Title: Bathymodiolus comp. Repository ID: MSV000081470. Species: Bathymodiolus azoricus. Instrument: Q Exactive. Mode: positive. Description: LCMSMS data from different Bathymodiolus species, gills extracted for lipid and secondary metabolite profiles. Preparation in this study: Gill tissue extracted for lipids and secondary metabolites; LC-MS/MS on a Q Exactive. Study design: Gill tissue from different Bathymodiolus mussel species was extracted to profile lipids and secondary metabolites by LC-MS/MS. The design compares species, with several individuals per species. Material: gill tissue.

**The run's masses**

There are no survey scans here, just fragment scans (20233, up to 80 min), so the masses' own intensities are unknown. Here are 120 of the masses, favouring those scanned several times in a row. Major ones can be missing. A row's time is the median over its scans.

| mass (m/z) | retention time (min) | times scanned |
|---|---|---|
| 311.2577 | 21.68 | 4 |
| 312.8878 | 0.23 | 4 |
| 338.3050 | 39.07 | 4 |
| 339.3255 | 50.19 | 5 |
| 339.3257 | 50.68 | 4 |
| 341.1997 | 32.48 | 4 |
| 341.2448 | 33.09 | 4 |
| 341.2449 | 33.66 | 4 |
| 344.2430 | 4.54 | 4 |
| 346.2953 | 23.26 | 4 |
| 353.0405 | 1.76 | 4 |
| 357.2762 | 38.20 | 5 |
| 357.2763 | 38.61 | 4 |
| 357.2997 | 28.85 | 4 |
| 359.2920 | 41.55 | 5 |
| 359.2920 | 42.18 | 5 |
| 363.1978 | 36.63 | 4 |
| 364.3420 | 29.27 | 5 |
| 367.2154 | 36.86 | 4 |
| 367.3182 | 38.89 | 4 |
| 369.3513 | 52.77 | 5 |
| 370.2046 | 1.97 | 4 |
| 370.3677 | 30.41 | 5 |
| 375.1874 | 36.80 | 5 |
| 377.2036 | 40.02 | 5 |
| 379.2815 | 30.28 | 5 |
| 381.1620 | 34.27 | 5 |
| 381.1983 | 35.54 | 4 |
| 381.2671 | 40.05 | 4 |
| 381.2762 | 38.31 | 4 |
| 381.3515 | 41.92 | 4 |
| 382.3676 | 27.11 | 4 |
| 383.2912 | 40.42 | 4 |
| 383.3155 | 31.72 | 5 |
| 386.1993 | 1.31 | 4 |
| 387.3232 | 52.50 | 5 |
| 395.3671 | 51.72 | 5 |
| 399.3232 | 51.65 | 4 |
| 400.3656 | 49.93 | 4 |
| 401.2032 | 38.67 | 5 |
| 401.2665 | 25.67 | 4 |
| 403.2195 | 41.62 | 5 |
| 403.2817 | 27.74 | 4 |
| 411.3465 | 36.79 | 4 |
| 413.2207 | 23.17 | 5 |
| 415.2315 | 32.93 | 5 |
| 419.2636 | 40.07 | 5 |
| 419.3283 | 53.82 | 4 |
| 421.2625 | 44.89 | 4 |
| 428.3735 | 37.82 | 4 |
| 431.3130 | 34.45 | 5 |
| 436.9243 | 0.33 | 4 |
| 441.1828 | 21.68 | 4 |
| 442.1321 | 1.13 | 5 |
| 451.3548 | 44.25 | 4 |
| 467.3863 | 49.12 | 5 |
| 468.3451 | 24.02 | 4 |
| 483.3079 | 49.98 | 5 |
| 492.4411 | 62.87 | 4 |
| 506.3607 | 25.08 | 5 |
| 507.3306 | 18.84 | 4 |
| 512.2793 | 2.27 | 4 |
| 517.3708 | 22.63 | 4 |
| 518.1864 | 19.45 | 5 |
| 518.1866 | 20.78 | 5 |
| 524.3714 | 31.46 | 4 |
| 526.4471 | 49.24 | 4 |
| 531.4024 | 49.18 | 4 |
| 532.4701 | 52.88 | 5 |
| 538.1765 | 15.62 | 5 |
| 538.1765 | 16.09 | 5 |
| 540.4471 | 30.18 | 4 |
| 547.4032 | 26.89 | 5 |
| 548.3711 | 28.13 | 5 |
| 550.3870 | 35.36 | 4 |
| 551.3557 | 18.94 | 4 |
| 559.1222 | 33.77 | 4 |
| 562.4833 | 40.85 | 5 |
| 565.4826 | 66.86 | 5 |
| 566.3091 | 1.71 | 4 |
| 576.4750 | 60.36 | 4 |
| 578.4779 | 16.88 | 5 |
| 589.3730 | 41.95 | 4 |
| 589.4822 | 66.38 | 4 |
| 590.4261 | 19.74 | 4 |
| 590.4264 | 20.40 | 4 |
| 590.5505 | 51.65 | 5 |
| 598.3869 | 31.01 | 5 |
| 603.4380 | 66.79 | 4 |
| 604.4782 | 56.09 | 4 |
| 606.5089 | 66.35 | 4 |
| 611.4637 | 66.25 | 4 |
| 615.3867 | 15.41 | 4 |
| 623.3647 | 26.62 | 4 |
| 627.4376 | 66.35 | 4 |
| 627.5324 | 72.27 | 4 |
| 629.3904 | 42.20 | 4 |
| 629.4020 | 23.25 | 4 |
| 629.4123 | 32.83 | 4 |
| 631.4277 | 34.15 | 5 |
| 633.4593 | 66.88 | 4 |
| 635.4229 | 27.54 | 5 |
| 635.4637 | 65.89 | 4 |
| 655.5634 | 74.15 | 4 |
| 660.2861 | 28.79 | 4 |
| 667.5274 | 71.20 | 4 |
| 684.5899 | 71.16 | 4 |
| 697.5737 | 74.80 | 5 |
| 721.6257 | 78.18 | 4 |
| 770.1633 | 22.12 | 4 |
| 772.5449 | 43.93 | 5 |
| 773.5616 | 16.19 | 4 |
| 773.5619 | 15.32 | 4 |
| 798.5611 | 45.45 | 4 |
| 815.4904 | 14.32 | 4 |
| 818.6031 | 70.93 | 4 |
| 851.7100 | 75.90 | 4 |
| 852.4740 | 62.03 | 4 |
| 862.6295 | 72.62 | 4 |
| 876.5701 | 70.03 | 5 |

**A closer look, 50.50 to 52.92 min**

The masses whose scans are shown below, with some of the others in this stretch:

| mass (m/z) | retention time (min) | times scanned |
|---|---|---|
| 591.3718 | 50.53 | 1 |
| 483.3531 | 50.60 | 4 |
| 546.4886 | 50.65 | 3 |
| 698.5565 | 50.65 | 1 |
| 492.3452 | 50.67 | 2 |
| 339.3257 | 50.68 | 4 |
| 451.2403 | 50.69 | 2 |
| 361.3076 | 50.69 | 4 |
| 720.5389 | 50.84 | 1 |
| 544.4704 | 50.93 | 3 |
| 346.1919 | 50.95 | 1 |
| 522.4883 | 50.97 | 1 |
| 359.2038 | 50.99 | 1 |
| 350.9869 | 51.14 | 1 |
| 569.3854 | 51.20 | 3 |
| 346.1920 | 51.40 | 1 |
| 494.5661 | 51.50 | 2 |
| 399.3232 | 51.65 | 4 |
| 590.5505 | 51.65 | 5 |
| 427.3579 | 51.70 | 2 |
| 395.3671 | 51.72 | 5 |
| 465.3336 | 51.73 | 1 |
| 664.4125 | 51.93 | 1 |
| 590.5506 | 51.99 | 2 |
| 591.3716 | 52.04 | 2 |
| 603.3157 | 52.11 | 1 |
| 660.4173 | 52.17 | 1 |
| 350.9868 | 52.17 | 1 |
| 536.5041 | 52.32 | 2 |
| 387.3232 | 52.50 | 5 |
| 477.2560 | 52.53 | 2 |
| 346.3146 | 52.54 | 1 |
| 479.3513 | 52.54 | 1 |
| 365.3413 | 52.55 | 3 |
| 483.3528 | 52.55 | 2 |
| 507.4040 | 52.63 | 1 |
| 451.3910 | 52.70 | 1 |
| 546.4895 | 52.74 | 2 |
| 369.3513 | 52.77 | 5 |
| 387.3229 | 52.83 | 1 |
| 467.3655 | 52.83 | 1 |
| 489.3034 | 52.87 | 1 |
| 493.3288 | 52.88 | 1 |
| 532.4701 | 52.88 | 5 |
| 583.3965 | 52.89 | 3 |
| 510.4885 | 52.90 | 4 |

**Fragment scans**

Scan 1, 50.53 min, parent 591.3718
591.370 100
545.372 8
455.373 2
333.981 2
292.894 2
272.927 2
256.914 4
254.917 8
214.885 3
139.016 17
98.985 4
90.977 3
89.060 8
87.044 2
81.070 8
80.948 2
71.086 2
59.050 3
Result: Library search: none. No confident formula. Low-mass fragments fit 89.060 C4H9O2+, 87.044 C4H7O2+, 81.070 C6H9+, 71.086 C5H11+. Commonly read as 89.060 (polyethylene glycol unit), though other structures fit.

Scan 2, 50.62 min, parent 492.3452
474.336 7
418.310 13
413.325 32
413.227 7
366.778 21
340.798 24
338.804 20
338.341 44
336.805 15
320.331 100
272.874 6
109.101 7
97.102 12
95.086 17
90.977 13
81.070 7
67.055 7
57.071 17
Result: Likely the lipid LPE O-20:2 (C25H50NO6P, [M+H]+).

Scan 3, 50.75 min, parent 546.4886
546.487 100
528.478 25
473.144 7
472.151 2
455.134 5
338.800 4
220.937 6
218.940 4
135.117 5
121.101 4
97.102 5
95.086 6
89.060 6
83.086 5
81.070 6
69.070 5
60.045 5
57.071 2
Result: Best ion formula, uncertain: C35H64NO3+.
Fragment ions:
  57.071: C4H9+
  60.045: C2H6NO+
  69.070: C5H9+
  81.070: C6H9+
  83.086: C6H11+
  95.086: C7H11+
  97.102: C7H13+
  121.101: C9H13+
  135.117: C10H15+
  528.478: C35H62NO2+ (H2O lost)
  546.487: C35H64NO3+ (precursor)

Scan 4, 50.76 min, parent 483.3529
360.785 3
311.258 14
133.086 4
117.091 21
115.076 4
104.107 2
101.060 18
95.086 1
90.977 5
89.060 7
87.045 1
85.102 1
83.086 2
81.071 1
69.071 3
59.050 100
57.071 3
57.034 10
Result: Likely PPG (8), CC(O)COC(C)COC(C)COC(C)COC(C)COC(C)COC(C)COC(C)CO or a close isomer (C24H50O9, [M+H]+). Likely class: Organooxygen compounds.
Fragment ions:
  57.034: C3H5O+
  59.050: C3H7O+
  89.060: C4H9O2+
  101.060: C5H9O2+
  117.091: C6H13O2+
  133.086: C6H13O3+
Candidates for C24H50O9 [M+H]+, with the chance of each:
  21% PPG (8), CC(O)COC(C)COC(C)COC(C)COC(C)COC(C)COC(C)COC(C)CO
  13% CC(O)COC(C)COC(C)COC(C)COCC(C)OCC(C)OCC(C)OCC(C)O
  66% not listed

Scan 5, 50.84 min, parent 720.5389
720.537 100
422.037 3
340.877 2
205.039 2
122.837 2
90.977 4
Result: Best ion formula, uncertain: C40H75NNaO8+. Another ion of the same compound would help confirm this.

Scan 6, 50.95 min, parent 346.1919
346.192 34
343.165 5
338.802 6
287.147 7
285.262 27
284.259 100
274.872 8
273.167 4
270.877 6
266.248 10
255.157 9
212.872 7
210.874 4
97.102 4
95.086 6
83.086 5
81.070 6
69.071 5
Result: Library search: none. No confident formula. Low-mass fragments fit 95.086 C7H11+, 81.070 C6H9+.

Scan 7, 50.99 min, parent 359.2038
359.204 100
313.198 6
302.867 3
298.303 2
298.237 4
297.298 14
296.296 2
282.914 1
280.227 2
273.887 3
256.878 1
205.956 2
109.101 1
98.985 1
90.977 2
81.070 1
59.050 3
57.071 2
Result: Best ion formula, uncertain: C16H32NaO7+. The call may need more than this one scan.

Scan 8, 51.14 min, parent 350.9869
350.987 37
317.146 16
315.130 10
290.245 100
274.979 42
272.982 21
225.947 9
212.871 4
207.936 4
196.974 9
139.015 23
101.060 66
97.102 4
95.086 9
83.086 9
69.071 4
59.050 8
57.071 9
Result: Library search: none. No confident formula. Low-mass fragments fit 101.060 C5H9O2+, 95.086 C7H11+, 83.086 C6H11+, 57.071 C4H9+.

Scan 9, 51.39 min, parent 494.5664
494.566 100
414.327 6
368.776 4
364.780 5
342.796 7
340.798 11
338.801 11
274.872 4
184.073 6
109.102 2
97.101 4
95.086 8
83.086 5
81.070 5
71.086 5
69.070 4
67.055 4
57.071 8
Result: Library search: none. No confident formula. Low-mass fragments fit 109.102 C8H13+, 97.101 C7H13+, 95.086 C7H11+, 83.086 C6H11+, 81.070 C6H9+, 71.086 C5H11+, 69.070 C5H9+, 67.055 C5H7+.

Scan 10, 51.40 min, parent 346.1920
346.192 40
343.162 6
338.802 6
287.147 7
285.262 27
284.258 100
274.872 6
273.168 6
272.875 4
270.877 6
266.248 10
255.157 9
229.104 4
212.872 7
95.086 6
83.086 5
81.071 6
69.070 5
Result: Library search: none. No confident formula. Low-mass fragments fit 95.086 C7H11+, 81.071 C6H9+, 69.070 C5H9+.

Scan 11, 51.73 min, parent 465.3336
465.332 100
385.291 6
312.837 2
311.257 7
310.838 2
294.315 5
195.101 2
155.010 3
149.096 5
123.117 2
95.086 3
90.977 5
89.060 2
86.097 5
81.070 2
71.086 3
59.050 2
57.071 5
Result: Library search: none. No confident formula. Low-mass fragments fit 123.117 C9H15+, 95.086 C7H11+, 89.060 C4H9O2+, 86.097 C5H12N+, 81.070 C6H9+, 71.086 C5H11+, 59.050 C3H7O+, 57.071 C4H9+. Commonly read as 89.060 (polyethylene glycol unit), 86.097 (leucine or isoleucine immonium), though other structures fit.

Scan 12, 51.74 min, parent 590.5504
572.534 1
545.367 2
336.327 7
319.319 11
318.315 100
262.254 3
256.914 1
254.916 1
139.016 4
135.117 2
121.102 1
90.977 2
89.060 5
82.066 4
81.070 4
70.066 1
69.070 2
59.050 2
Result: A weak lead: Cer 38:3;O2, C38H71NO3, [M+H]+.
Fragment ions:
  81.070: C6H9+
  318.315: C22H40N+
  336.327: C22H42NO+

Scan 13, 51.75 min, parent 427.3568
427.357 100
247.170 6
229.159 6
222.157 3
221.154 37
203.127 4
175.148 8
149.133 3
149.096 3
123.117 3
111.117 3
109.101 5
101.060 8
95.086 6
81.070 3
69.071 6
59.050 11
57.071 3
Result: The ion is C29H47O2+.
Fragment ions:
  57.071: C4H9+
  59.050: C3H7O+
  69.071: C5H9+
  81.070: C6H9+
  95.086: C7H11+
  101.060: C5H9O2+
  109.101: C8H13+
  111.117: C8H15+
  123.117: C9H15+
  149.096: C10H13O+
  149.133: C11H17+
  175.148: C13H19+
  221.154: C14H21O2+
  229.159: C16H21O+
  247.170: C16H23O2+
  427.357: C29H47O2+ (precursor)

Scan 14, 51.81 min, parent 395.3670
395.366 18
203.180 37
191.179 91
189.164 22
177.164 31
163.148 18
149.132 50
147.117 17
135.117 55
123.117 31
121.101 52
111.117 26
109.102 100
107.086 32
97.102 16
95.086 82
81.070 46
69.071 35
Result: The ion is C29H47+. Likely class: Steroids and steroid derivatives.
Fragment ions:
  69.071: C5H9+
  81.070: C6H9+
  95.086: C7H11+
  97.102: C7H13+
  107.086: C8H11+
  109.102: C8H13+
  111.117: C8H15+
  121.101: C9H13+
  123.117: C9H15+
  135.117: C10H15+
  147.117: C11H15+
  149.132: C11H17+
  163.148: C12H19+
  177.164: C13H21+
  189.164: C14H21+
  191.179: C14H23+
  203.180: C15H23+
  395.366: C29H47+ (precursor)

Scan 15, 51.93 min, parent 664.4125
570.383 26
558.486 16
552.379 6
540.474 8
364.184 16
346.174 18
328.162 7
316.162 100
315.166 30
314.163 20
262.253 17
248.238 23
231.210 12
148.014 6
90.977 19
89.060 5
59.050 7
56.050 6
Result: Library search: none. No confident formula. Low-mass fragments fit 89.060 C4H9O2+, 59.050 C3H7O+.

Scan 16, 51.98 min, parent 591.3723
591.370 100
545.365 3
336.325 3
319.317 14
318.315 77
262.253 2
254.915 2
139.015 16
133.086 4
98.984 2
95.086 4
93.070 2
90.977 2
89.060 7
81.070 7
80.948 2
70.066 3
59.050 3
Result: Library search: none. No confident formula. Low-mass fragments fit 95.086 C7H11+, 89.060 C4H9O2+, 81.070 C6H9+.

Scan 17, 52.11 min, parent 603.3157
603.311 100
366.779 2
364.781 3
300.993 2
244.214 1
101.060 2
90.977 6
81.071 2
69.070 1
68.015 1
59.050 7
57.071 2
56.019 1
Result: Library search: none. No confident formula. Low-mass fragments fit 101.060 C5H9O2+, 81.071 C6H9+, 69.070 C5H9+, 59.050 C3H7O+.

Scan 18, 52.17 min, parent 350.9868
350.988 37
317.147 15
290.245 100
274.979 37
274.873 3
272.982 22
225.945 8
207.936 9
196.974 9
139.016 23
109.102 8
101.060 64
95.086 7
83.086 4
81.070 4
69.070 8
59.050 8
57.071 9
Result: Best ion formula, uncertain: C9H18Cl3NaO4P+. What was isolated is the M+2 isotope of that ion.

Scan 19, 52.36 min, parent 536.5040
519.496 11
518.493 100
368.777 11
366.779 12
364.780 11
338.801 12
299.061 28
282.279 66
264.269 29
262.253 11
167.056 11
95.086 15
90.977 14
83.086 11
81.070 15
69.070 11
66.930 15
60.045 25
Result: Likely formula C34H65NO3 ([M+H]+, ion C34H66NO3+). Likely class: Sphingolipids.
Fragment ions:
  60.045: C2H6NO+
  69.070: C5H9+
  81.070: C6H9+
  83.086: C6H11+
  95.086: C7H11+
  262.253: C18H32N+
  264.269: C18H34N+
  282.279: C18H36NO+
  518.493: C34H64NO2+ (H2O lost)

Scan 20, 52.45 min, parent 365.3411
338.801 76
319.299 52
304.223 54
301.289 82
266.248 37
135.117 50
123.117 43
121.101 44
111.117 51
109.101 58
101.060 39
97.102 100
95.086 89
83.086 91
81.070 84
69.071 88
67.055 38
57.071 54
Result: The ion is C24H45O2+.
Fragment ions:
  57.071: C4H9+
  67.055: C5H7+
  69.071: C5H9+
  81.070: C6H9+
  83.086: C6H11+
  95.086: C7H11+
  97.102: C7H13+
  101.060: C5H9O2+
  109.101: C8H13+
  111.117: C8H15+
  121.101: C9H13+
  123.117: C9H15+
  135.117: C10H15+
  301.289: C22H37+

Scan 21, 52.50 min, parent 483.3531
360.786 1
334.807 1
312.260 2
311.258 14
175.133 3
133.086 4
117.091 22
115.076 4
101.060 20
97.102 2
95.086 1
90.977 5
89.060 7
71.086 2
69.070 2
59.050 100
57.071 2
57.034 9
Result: Likely PPG (8), CC(O)COC(C)COC(C)COC(C)COC(C)COC(C)COC(C)COC(C)CO or a close isomer (C24H50O9, [M+H]+).
Fragment ions:
  57.034: C3H5O+
  59.050: C3H7O+
  89.060: C4H9O2+
  101.060: C5H9O2+
  117.091: C6H13O2+
  133.086: C6H13O3+
Candidates for C24H50O9 [M+H]+, with the chance of each:
  21% PPG (8), CC(O)COC(C)COC(C)COC(C)COC(C)COC(C)COC(C)COC(C)CO
  13% CC(O)COC(C)COC(C)COC(C)COCC(C)OCC(C)OCC(C)OCC(C)O
  66% not listed

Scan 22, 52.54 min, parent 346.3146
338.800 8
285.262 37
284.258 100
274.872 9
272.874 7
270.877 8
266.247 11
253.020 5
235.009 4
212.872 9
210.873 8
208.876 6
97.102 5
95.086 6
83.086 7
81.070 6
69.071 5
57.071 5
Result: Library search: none. No confident formula. Low-mass fragments fit 95.086 C7H11+, 83.086 C6H11+, 81.070 C6H9+.

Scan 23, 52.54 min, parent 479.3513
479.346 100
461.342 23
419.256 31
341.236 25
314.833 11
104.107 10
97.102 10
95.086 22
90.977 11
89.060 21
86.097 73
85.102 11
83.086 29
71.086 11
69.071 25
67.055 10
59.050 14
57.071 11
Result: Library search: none. No confident formula. Neutral losses: H2O to 461.342. Low-mass fragments fit 104.107 C5H14NO+, 97.102 C7H13+, 95.086 C7H11+, 89.060 C4H9O2+, 86.097 C5H12N+, 85.102 C6H13+, 83.086 C6H11+, 71.086 C5H11+. Commonly read as 89.060 (polyethylene glycol unit), 86.097 (leucine or isoleucine immonium), though other structures fit.

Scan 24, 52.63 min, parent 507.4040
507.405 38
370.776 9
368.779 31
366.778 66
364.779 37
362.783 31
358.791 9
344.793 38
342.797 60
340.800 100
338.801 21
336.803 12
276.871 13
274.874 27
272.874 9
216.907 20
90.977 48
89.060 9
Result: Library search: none. No confident formula. Low-mass fragments fit 89.060 C4H9O2+.

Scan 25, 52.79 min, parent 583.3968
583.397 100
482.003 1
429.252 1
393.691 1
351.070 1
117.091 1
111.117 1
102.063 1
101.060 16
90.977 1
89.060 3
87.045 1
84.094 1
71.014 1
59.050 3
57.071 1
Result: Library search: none. Formula candidates: C34H56NaO6+, score 0.16. Low-mass fragments fit 117.091 C6H13O2+, 101.060 C5H9O2+, 89.060 C4H9O2+, 87.045 C4H7O2+, 59.050 C3H7O+. Commonly read as 89.060 (polyethylene glycol unit), though other structures fit.

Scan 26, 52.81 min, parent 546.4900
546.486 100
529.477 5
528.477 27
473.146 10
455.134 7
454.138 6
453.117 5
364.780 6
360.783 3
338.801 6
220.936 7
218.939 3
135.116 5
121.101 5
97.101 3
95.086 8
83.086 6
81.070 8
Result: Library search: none. No confident formula. Low-mass fragments fit 121.101 C9H13+, 97.101 C7H13+, 95.086 C7H11+, 83.086 C6H11+, 81.070 C6H9+.

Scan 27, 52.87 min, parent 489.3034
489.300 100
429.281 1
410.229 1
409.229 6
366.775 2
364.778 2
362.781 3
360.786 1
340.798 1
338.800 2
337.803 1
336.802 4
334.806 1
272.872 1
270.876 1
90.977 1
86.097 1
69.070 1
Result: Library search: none. No confident formula. Low-mass fragments fit 86.097 C5H12N+, 69.070 C5H9+.

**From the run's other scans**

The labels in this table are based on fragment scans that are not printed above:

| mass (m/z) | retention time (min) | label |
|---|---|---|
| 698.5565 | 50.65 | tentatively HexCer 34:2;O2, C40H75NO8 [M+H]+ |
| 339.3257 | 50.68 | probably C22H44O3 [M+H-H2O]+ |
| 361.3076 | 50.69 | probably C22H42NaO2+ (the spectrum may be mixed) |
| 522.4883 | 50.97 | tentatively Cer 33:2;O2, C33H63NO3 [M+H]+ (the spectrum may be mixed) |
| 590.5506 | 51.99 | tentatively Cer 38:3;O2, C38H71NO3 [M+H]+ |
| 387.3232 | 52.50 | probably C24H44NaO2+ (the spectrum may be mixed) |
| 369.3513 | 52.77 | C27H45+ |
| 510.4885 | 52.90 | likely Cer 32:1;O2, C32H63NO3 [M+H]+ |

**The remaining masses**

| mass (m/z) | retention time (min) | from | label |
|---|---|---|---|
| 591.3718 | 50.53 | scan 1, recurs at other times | unassigned (perhaps background, or a peak's tail) |
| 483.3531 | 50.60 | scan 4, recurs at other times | likely PPG (8) or an isomer, C24H50O9 [M+H]+, usually a lab contaminant (perhaps background, or a peak's tail) |
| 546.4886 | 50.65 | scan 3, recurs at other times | tentatively C35H64NO3+ (perhaps background, or a peak's tail) |
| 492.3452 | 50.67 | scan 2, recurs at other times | likely LPE O-20:2, C25H50NO6P [M+H]+ (perhaps background, or a peak's tail) |
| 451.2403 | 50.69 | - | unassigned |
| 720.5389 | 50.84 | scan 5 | tentatively C40H75NNaO8+ |
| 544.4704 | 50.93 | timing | probably [M+Na]+ of the molecule that gives 522.4883 (tentatively Cer 33:2;O2) |
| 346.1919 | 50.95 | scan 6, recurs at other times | unassigned (perhaps background, or a peak's tail) |
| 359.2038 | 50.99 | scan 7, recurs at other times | tentatively C16H32NaO7+ (perhaps background, or a peak's tail) |
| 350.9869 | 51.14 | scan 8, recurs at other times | unassigned (perhaps background, or a peak's tail) |
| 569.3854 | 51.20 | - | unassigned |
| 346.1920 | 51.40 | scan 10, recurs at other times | unassigned (perhaps background, or a peak's tail) |
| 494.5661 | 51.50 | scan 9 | unassigned |
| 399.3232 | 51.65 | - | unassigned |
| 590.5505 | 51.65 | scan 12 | tentatively Cer 38:3;O2, C38H71NO3 [M+H]+ |
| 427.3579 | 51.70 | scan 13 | C29H47O2+ |
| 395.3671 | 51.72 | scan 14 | C29H47+ |
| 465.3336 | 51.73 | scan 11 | unassigned |
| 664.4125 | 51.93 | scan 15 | unassigned |
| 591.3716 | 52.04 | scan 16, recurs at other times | unassigned (perhaps background, or a peak's tail) |
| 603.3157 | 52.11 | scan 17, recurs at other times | unassigned (perhaps background, or a peak's tail) |
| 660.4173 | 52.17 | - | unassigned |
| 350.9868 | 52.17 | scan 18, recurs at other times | perhaps an isotope peak of C9H18Cl3NaO4P+ (perhaps background, or a peak's tail) |
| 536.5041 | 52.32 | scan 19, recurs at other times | probably C34H65NO3 [M+H]+ (perhaps background, or a peak's tail) |
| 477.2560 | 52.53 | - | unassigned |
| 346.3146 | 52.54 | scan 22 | unassigned |
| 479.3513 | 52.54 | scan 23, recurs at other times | unassigned (perhaps background, or a peak's tail) |
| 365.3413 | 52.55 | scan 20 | C24H45O2+ |
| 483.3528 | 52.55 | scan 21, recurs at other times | likely PPG (8) or an isomer, C24H50O9 [M+H]+, usually a lab contaminant (perhaps background, or a peak's tail) |
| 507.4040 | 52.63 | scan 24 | unassigned |
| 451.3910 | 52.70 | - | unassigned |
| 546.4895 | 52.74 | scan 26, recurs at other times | unassigned (perhaps background, or a peak's tail) |
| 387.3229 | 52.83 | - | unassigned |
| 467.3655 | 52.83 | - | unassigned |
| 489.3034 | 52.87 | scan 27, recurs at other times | unassigned (perhaps background, or a peak's tail) |
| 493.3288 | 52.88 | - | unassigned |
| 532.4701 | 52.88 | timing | probably [M+Na]+ of the molecule that gives 510.4885 (likely Cer 32:1;O2) |
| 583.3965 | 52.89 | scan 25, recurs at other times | unassigned (perhaps background, or a peak's tail) |

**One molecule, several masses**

- At 50.97 min, 2 masses probably come from one molecule, tentatively Cer 33:2;O2 (C33H63NO3): 522.4883 [M+H]+ and 544.4704 [M+Na]+.
- At 52.90 min, 2 masses probably come from one molecule, likely Cer 32:1;O2 (C32H63NO3): 510.4885 [M+H]+ and 532.4701 [M+Na]+.